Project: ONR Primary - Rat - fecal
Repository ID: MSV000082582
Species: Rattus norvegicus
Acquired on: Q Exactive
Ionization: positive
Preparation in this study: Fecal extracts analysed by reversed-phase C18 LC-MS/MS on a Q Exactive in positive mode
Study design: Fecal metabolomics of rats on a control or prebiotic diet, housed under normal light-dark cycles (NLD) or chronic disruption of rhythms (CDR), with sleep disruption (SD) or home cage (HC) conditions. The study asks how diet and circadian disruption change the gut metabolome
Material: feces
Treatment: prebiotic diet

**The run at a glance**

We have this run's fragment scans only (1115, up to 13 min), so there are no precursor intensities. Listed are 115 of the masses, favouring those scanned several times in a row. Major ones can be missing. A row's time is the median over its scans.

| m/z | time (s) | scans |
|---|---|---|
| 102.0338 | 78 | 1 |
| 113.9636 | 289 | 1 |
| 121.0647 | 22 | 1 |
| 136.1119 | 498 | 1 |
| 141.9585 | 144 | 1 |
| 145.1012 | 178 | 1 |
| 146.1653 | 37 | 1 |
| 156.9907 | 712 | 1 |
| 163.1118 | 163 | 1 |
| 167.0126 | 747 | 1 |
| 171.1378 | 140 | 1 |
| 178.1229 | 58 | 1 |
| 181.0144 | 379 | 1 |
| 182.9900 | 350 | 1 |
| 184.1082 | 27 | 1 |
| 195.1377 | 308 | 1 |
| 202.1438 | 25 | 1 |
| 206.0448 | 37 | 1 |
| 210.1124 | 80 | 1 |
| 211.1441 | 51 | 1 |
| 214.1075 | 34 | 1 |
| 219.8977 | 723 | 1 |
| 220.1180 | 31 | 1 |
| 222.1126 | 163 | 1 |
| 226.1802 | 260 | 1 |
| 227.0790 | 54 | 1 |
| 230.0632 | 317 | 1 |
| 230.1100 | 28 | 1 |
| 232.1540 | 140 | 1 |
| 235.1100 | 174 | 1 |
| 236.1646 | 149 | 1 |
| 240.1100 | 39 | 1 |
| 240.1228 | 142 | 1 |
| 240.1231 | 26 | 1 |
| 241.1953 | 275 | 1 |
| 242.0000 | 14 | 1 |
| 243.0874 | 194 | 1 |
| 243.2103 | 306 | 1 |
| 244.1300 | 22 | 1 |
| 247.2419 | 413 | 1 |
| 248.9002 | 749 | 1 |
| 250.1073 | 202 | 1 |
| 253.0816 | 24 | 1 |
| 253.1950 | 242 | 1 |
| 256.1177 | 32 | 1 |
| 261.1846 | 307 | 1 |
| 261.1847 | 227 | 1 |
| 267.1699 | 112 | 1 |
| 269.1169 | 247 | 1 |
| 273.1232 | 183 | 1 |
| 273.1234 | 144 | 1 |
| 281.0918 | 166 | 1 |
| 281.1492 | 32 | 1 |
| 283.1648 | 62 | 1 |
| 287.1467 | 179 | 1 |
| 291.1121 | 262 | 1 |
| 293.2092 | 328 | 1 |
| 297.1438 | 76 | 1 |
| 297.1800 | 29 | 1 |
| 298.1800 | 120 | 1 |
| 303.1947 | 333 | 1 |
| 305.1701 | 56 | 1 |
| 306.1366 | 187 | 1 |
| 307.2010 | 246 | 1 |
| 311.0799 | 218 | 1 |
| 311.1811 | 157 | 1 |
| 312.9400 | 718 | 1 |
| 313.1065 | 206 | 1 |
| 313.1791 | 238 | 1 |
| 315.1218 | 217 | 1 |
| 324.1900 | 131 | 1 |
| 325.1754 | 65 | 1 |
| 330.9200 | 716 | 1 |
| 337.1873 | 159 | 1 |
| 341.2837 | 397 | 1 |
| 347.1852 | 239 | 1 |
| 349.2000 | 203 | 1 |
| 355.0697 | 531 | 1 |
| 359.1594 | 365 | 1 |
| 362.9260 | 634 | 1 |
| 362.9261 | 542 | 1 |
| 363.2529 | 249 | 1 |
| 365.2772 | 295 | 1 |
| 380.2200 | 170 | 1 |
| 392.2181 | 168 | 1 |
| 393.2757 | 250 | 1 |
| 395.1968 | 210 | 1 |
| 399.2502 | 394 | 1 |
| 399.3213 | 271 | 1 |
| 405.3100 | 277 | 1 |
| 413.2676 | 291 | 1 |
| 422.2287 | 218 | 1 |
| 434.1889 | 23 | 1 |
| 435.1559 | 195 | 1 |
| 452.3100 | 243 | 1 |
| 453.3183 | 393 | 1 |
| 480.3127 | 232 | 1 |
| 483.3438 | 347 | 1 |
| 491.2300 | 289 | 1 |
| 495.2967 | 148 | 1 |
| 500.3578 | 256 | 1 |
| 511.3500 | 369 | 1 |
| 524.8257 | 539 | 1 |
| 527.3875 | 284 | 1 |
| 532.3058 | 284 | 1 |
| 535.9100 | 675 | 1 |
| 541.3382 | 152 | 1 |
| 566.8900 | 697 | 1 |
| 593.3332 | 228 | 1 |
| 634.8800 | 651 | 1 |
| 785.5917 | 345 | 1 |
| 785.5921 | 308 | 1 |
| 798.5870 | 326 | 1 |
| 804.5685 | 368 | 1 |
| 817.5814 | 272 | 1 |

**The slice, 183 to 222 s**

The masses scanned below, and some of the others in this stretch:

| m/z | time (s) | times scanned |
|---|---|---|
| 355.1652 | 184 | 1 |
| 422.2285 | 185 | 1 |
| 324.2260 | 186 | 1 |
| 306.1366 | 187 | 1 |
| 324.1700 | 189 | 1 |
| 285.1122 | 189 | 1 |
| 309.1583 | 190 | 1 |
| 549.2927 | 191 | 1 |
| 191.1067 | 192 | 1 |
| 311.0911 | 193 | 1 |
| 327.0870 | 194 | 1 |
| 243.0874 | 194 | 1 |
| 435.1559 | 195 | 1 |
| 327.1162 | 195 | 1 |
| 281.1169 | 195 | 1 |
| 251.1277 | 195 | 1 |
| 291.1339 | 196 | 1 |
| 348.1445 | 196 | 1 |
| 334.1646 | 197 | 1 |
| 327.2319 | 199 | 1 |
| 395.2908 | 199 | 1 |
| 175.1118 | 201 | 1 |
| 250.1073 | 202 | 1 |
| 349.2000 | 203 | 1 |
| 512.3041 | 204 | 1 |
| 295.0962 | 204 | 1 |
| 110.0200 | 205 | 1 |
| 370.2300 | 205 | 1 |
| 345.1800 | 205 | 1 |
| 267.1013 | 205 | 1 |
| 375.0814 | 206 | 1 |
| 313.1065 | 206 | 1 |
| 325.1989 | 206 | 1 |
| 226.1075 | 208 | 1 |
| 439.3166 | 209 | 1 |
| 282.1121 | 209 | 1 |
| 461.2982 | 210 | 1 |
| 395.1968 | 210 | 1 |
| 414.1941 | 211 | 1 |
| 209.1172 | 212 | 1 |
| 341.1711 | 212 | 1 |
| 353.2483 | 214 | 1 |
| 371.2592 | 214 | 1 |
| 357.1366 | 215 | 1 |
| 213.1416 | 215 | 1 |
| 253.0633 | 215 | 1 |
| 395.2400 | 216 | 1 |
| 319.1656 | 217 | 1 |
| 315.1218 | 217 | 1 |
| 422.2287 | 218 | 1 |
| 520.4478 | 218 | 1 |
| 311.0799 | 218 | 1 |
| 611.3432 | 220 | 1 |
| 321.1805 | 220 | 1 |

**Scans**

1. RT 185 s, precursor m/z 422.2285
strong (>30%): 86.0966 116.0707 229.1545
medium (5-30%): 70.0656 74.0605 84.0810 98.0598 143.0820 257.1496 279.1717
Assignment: C21H32N3O6+; most likely C21H31N3O6 as [M+H]+. No structure assigned. Estimated probability 0.93. Likely class: Carboxylic acids and derivatives.
Peak formulas, by exact mass: m/z 70.0656 C4H8N+ | m/z 74.0605 C3H8NO+ | m/z 84.0810 C5H10N+ | m/z 86.0966 C5H12N+ | m/z 98.0598 C5H8NO+ | m/z 116.0707 C5H10NO2+ | m/z 143.0820 C6H11N2O2+ | m/z 229.1545 C11H21N2O3+ | m/z 257.1496 C12H21N2O4+ | m/z 279.1717 C15H23N2O3+

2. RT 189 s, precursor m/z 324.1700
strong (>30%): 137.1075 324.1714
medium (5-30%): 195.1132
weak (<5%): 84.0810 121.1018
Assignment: The ion is C19H22N3O2+. Estimated probability 0.99.
Peak formulas, by exact mass: m/z 84.0810 C5H10N+ | m/z 121.1018 C9H13+ | m/z 137.1075 C8H13N2+ | m/z 195.1132 C10H15N2O2+ | m/z 324.1714 precursor

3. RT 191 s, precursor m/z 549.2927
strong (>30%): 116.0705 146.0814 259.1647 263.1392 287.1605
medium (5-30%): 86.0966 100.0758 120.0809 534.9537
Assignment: C27H41N4O8+; most likely C27H40N4O8 as [M+H]+. No structure assigned. Estimated probability 0.96. Likely class: Carboxylic acids and derivatives.
Peak formulas, by exact mass: m/z 86.0966 C5H12N+ | m/z 100.0758 C5H10NO+ | m/z 116.0705 C5H10NO2+ | m/z 120.0809 C8H10N+ | m/z 146.0814 C6H12NO3+ | m/z 259.1647 C12H23N2O4+ | m/z 263.1392 C14H19N2O3+ | m/z 287.1605 C13H23N2O5+

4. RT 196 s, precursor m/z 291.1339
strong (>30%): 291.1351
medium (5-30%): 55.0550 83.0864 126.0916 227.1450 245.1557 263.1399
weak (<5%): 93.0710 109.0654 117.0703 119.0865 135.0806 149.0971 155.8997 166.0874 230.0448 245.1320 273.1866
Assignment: The ion is C15H19N2O4+. This scan alone may not settle the call. Estimated probability 0.97.
Peak formulas, by exact mass: m/z 55.0550 C4H7+ | m/z 83.0864 C6H11+ | m/z 109.0654 C7H9O+ | m/z 117.0703 C9H9+ | m/z 119.0865 C9H11+ | m/z 126.0916 C7H12NO+ | m/z 135.0806 C9H11O+ | m/z 149.0971 C10H13O+ | m/z 166.0874 C9H12NO2+ | m/z 263.1399 C14H19N2O3+ | m/z 291.1351 precursor
Possible structures for C15H20N2O5 [M+H-H2O]+ (probability): Iprofenin, CC(C)c1ccc(NC(=O)CN(CC(=O)O)CC(=O)O)cc1 0.23 | other 0.77

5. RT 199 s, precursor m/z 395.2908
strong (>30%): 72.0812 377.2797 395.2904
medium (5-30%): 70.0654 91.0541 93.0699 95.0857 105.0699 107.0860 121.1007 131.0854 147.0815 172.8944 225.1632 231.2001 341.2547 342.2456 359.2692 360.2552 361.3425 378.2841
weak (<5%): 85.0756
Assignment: C22H39N2O4+; most likely C22H38N2O4 as [M+H]+. No structure assigned. Estimated probability 0.91.
Peak formulas, by exact mass: m/z 70.0654 C4H8N+ | m/z 72.0812 C4H10N+ | m/z 85.0756 C4H9N2+ | m/z 91.0541 C7H7+ | m/z 93.0699 C7H9+ | m/z 95.0857 C7H11+ | m/z 105.0699 C8H9+ | m/z 107.0860 C8H11+ | m/z 121.1007 C9H13+ | m/z 131.0854 C10H11+ | m/z 147.0815 C10H11O+ | m/z 359.2692 C22H35N2O2+ | m/z 377.2797 C22H37N2O3+ | m/z 395.2904 precursor

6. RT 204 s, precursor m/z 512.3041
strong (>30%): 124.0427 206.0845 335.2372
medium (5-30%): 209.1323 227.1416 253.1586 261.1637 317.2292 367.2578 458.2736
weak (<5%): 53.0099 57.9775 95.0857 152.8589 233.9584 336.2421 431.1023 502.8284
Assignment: C27H46NO6S+; most likely C27H45NO6S as [M+H]+. No structure assigned. Estimated probability 0.87. Likely class: Steroids and steroid derivatives.
Peak formulas, by exact mass: m/z 95.0857 C7H11+ | m/z 124.0427 C3H10NO2S+ | m/z 206.0845 C8H16NO3S+ | m/z 209.1323 C16H17+ | m/z 253.1586 C18H21O+ | m/z 261.1637 C20H21+ | m/z 317.2292 C21H33S+ | m/z 335.2372 C24H31O+ | m/z 458.2736 C27H40NO3S+
Possible structures for C27H45NO6S [M+H]+ (probability): CC(CCC(=O)NCCS(C)(=O)=O)C1CCC2C3C(=O)CC4CC(O)CCC4(C)C3CC(O)C12C (in silico) 0.18 | other 0.82

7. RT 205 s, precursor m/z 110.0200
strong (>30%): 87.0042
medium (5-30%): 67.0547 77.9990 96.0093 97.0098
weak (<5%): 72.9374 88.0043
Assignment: Likely inorganic or metal-containing ion. This scan alone may not settle the call. Estimated probability 0.90.

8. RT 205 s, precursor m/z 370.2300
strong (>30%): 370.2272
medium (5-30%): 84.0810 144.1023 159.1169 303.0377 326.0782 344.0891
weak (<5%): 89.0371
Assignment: Fragments with one fitting formula: 159.1169 C12H15+, 144.1023 C7H14NO2+, 84.0810 C5H10N+. No confident formula. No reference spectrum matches.

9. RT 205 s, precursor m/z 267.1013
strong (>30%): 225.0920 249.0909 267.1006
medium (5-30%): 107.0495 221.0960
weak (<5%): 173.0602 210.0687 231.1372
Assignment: The ion is C17H15O3+. Estimated probability 1.00.
Peak formulas, by exact mass: m/z 107.0495 C7H7O+ | m/z 173.0602 C11H9O2+ | m/z 210.0687 C14H10O2+• | m/z 221.0960 C16H13O+ | m/z 225.0920 C15H13O2+ | m/z 249.0909 C17H13O2+ | m/z 267.1006 precursor

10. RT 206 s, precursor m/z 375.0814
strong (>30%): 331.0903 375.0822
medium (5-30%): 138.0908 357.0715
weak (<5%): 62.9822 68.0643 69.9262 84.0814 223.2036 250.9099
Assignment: Mass differences fit H2O to 357.0715. Fragments with one fitting formula: 84.0814 C5H10N+. No confident formula. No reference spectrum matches.

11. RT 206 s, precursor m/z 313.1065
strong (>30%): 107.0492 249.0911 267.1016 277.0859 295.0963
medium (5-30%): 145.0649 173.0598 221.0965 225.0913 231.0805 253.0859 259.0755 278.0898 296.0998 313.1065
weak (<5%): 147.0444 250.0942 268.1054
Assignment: C18H17O5+; most likely C18H16O5 as [M+H]+. No structure assigned. Estimated probability 0.85.
Peak formulas, by exact mass: m/z 107.0492 C7H7O+ | m/z 145.0649 C10H9O+ | m/z 173.0598 C11H9O2+ | m/z 221.0965 C16H13O+ | m/z 225.0913 C15H13O2+ | m/z 231.0805 C17H11O+ | m/z 249.0911 C17H13O2+ | m/z 253.0859 C16H13O3+ | m/z 259.0755 C18H11O2+ | m/z 267.1016 C17H15O3+ | m/z 277.0859 C18H13O3+ | m/z 295.0963 C18H15O4+ | m/z 313.1065 precursor

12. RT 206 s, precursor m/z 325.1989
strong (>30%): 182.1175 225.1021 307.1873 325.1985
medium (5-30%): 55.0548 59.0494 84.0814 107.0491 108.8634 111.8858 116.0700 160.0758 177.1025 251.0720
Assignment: Fragments with one fitting formula: 107.0491 C7H7O+, 84.0814 C5H10N+, 59.0494 C3H7O+, 55.0548 C4H7+. No confident formula. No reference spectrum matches.

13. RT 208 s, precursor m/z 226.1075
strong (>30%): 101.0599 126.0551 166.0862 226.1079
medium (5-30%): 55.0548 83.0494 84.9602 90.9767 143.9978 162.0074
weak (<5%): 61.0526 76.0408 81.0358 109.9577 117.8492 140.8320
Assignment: Tentative composition C11H16NO4+. Estimated probability 0.63.
Peak formulas, by exact mass: m/z 55.0548 C4H7+ | m/z 83.0494 C5H7O+ | m/z 101.0599 C5H9O2+ | m/z 126.0551 C6H8NO2+ | m/z 166.0862 C9H12NO2+ | m/z 226.1079 precursor
Possible structures for C11H15NO4 [M+H]+ (probability): 5-(3-hydroxy-2-methyl-4-oxo-1-pyridinyl)pentanoic acid, Cc1c(O)c(=O)ccn1CCCCC(=O)O 0.35 | other 0.65

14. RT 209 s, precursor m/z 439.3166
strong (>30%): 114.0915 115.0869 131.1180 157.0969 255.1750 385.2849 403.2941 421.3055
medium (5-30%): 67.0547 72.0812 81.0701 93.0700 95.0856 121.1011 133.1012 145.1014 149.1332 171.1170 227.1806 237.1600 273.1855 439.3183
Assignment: C24H43N2O5+; most likely C24H42N2O5 as [M+H]+. No structure assigned. Estimated probability 0.85.
Peak formulas, by exact mass: m/z 67.0547 C5H7+ | m/z 72.0812 C4H10N+ | m/z 81.0701 C6H9+ | m/z 93.0700 C7H9+ | m/z 95.0856 C7H11+ | m/z 114.0915 C6H12NO+ | m/z 115.0869 C5H11N2O+ | m/z 121.1011 C9H13+ | m/z 131.1180 C6H15N2O+ | m/z 133.1012 C10H13+ | m/z 145.1014 C11H13+ | m/z 149.1332 C11H17+ | m/z 157.0969 C7H13N2O2+ | m/z 171.1170 C13H15+ | m/z 227.1806 C17H23+ | m/z 237.1600 C13H21N2O2+ | m/z 385.2849 C24H37N2O2+ | m/z 421.3055 C24H41N2O4+ | m/z 439.3183 precursor

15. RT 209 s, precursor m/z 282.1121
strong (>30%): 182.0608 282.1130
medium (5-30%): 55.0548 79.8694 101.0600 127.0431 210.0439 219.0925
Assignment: Tentative formulas, best first: C17H16NO3+, score 0.81. If C17H16NO3+: assigned product ions: 182.0608 C12H8NO+, 101.0600 C5H9O2+, 55.0548 C4H7+. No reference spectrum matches.

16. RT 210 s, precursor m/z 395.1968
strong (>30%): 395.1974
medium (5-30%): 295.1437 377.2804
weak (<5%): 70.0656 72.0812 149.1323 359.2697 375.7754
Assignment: Fragments with one fitting formula: 149.1323 C11H17+, 72.0812 C4H10N+, 70.0656 C4H8N+. No confident formula. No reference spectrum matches.

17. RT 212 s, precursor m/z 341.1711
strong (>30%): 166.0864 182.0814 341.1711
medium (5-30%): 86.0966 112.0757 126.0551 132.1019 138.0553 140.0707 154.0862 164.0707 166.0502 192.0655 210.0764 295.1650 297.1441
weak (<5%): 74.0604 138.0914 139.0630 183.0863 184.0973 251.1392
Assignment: The ion is C16H25N2O6+. Estimated probability 0.99. Likely class: Carboxylic acids and derivatives.
Peak formulas, by exact mass: m/z 74.0604 C3H8NO+ | m/z 86.0966 C5H12N+ | m/z 112.0757 C6H10NO+ | m/z 126.0551 C6H8NO2+ | m/z 132.1019 C6H14NO2+ | m/z 138.0553 C7H8NO2+ | m/z 138.0914 C8H12NO+ | m/z 140.0707 C7H10NO2+ | m/z 154.0862 C8H12NO2+ | m/z 164.0707 C9H10NO2+ | m/z 166.0502 C8H8NO3+ | m/z 166.0864 C9H12NO2+ | m/z 182.0814 C9H12NO3+ | m/z 184.0973 C9H14NO3+ | m/z 192.0655 C10H10NO3+ | m/z 210.0764 C10H12NO4+ | m/z 251.1392 C13H19N2O3+ | m/z 295.1650 C15H23N2O4+ | m/z 297.1441 C14H21N2O5+ | m/z 341.1711 precursor

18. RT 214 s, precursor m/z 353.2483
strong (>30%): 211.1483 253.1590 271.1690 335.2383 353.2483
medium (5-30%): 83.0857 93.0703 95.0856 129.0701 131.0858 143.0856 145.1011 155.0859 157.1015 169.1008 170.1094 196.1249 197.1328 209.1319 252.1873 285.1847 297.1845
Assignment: The ion is C24H33O2+. Estimated probability 0.94. Likely class: Steroids and steroid derivatives.
Peak formulas, by exact mass: m/z 83.0857 C6H11+ | m/z 93.0703 C7H9+ | m/z 95.0856 C7H11+ | m/z 129.0701 C10H9+ | m/z 131.0858 C10H11+ | m/z 143.0856 C11H11+ | m/z 145.1011 C11H13+ | m/z 155.0859 C12H11+ | m/z 157.1015 C12H13+ | m/z 169.1008 C13H13+ | m/z 196.1249 C15H16+• | m/z 197.1328 C15H17+ | m/z 209.1319 C16H17+ | m/z 211.1483 C16H19+ | m/z 252.1873 C19H24+• | m/z 253.1590 C18H21O+ | m/z 271.1690 C18H23O2+ | m/z 285.1847 C19H25O2+ | m/z 297.1845 C20H25O2+ | m/z 335.2383 C24H31O+ | m/z 353.2483 precursor

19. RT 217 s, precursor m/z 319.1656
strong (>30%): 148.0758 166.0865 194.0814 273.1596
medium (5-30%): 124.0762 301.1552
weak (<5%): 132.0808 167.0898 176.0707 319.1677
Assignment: C17H23N2O4+; most likely C17H22N2O4 as [M+H]+. No structure assigned. Estimated probability 0.95.
Peak formulas, by exact mass: m/z 124.0762 C7H10NO+ | m/z 148.0758 C9H10NO+ | m/z 166.0865 C9H12NO2+ | m/z 194.0814 C10H12NO3+ | m/z 273.1596 C16H21N2O2+ | m/z 301.1552 C17H21N2O3+ | m/z 319.1677 precursor

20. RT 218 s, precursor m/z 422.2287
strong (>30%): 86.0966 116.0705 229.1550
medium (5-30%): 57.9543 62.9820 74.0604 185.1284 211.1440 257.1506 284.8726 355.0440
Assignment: C21H32N3O6+; most likely C21H31N3O6 as [M+H]+. No structure assigned. Estimated probability 0.92. Likely class: Carboxylic acids and derivatives.
Peak formulas, by exact mass: m/z 74.0604 C3H8NO+ | m/z 86.0966 C5H12N+ | m/z 116.0705 C5H10NO2+ | m/z 185.1284 C9H17N2O2+ | m/z 211.1440 C11H19N2O2+ | m/z 229.1550 C11H21N2O3+ | m/z 257.1506 C12H21N2O4+

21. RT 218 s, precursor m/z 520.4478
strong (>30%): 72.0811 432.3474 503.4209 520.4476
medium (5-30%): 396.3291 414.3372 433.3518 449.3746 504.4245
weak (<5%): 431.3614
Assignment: C31H58N3O3+; most likely C31H57N3O3 as [M+H]+. No structure assigned. Estimated probability 0.99. Likely class: Steroids and steroid derivatives.
Peak formulas, by exact mass: m/z 72.0811 C4H10N+ | m/z 432.3474 C27H46NO3+ | m/z 449.3746 C27H49N2O3+ | m/z 503.4209 C31H55N2O3+ | m/z 520.4476 precursor
Possible structures for C31H57N3O3 [M+H]+ (probability): CC(CCC(=O)NCCCNCCCCN)C1CCC2C3CC(O)C4CC(O)CCC4(C)C3CCC12C (in silico) 0.13 | CC(CCC(=O)NCCCCNCCCN)C1CCC2C3CCC4CC(O)CCC4(C)C3CC(O)C12C (in silico) 0.06 | CC(CCC(=O)NCCCNCCCCN)C1CCC2C3C(O)CC4CC(O)CCC4(C)C3CCC12C (in silico) 0.03 | other 0.78

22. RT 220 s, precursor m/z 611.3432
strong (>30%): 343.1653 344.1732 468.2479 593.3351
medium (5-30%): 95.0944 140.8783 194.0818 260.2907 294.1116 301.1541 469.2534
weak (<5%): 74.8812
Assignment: C33H47N4O7+; most likely C33H46N4O7 as [M+H]+. No structure assigned. Estimated probability 0.92. Likely class: Tetrapyrroles and derivatives.
Peak formulas, by exact mass: m/z 194.0818 C10H12NO3+ | m/z 301.1541 C17H21N2O3+ | m/z 343.1653 C19H23N2O4+ | m/z 344.1732 C19H24N2O4+• | m/z 468.2479 C26H34N3O5+ | m/z 593.3351 C33H45N4O6+

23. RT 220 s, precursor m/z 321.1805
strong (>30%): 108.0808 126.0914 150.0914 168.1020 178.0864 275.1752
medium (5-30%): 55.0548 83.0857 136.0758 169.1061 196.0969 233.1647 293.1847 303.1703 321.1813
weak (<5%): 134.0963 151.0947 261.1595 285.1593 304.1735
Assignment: C17H25N2O4+; most likely C17H24N2O4 as [M+H]+. No structure assigned. Estimated probability 0.92.
Peak formulas, by exact mass: m/z 55.0548 C4H7+ | m/z 83.0857 C6H11+ | m/z 108.0808 C7H10N+ | m/z 126.0914 C7H12NO+ | m/z 134.0963 C9H12N+ | m/z 136.0758 C8H10NO+ | m/z 150.0914 C9H12NO+ | m/z 168.1020 C9H14NO2+ | m/z 178.0864 C10H12NO2+ | m/z 196.0969 C10H14NO3+ | m/z 233.1647 C14H21N2O+ | m/z 261.1595 C15H21N2O2+ | m/z 275.1752 C16H23N2O2+ | m/z 303.1703 C17H23N2O3+ | m/z 321.1813 precursor

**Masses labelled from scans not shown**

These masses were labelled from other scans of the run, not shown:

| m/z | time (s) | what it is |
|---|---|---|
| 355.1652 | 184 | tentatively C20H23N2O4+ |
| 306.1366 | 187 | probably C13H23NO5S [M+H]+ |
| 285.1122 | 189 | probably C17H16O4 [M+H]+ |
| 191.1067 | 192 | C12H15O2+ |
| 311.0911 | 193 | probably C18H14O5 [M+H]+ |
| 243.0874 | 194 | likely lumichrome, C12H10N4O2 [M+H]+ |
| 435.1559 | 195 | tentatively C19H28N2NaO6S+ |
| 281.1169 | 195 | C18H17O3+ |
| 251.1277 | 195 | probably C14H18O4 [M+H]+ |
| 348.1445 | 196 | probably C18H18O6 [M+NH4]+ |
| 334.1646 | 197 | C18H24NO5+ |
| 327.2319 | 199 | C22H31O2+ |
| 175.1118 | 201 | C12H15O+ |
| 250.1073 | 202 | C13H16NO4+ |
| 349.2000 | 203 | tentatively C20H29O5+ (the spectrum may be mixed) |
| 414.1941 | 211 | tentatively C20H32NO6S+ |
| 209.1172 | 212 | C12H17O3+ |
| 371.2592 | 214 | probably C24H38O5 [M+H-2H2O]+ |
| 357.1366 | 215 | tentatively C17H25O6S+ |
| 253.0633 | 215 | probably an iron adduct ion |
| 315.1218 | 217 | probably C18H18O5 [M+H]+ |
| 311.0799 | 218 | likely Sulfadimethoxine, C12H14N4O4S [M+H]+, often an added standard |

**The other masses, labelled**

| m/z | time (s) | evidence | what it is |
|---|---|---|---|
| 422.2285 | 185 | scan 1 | probably C21H31N3O6 [M+H]+ |
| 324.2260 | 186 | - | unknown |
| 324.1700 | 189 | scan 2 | C19H22N3O2+ |
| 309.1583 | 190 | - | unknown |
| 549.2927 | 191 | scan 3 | probably C27H40N4O8 [M+H]+ |
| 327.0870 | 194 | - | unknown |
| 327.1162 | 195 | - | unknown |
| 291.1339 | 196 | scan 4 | probably C15H19N2O4+ |
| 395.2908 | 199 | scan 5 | probably C22H38N2O4 [M+H]+ |
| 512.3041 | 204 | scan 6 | probably C27H45NO6S [M+H]+ |
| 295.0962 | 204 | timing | probably [M+H-H2O]+ of the molecule that gives 313.1065 (C18H16O5) |
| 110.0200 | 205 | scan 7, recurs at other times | probably an inorganic or metal-containing ion (perhaps background, or a peak's tail) |
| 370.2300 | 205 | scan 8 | unknown |
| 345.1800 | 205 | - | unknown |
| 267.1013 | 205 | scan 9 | C17H15O3+ |
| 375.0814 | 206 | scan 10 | unknown |
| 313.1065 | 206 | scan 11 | probably C18H16O5 [M+H]+ |
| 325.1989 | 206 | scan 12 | unknown |
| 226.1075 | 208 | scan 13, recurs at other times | tentatively C11H16NO4+ (perhaps background, or a peak's tail) |
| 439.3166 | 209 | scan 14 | probably C24H42N2O5 [M+H]+ |
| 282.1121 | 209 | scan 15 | unknown |
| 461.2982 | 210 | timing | probably [M+Na]+ of the molecule that gives 439.3166 (C24H42N2O5) |
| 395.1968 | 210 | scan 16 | unknown |
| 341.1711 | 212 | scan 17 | C16H25N2O6+ |
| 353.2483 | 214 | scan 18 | C24H33O2+ |
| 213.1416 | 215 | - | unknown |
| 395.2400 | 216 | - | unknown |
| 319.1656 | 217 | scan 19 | probably C17H22N2O4 [M+H]+ |
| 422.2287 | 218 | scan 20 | probably C21H31N3O6 [M+H]+ |
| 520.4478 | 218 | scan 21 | probably C31H57N3O3 [M+H]+ |
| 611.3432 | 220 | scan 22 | probably C33H46N4O7 [M+H]+ |
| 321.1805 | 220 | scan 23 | probably C17H24N2O4 [M+H]+ |

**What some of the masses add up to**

- At 206 s, 2 masses probably come from one molecule, C18H16O5: 313.1065 [M+H]+ and 295.0962 [M+H-H2O]+.
- At 209 s, 2 masses probably come from one molecule, C24H42N2O5: 439.3166 [M+H]+ and 461.2982 [M+Na]+.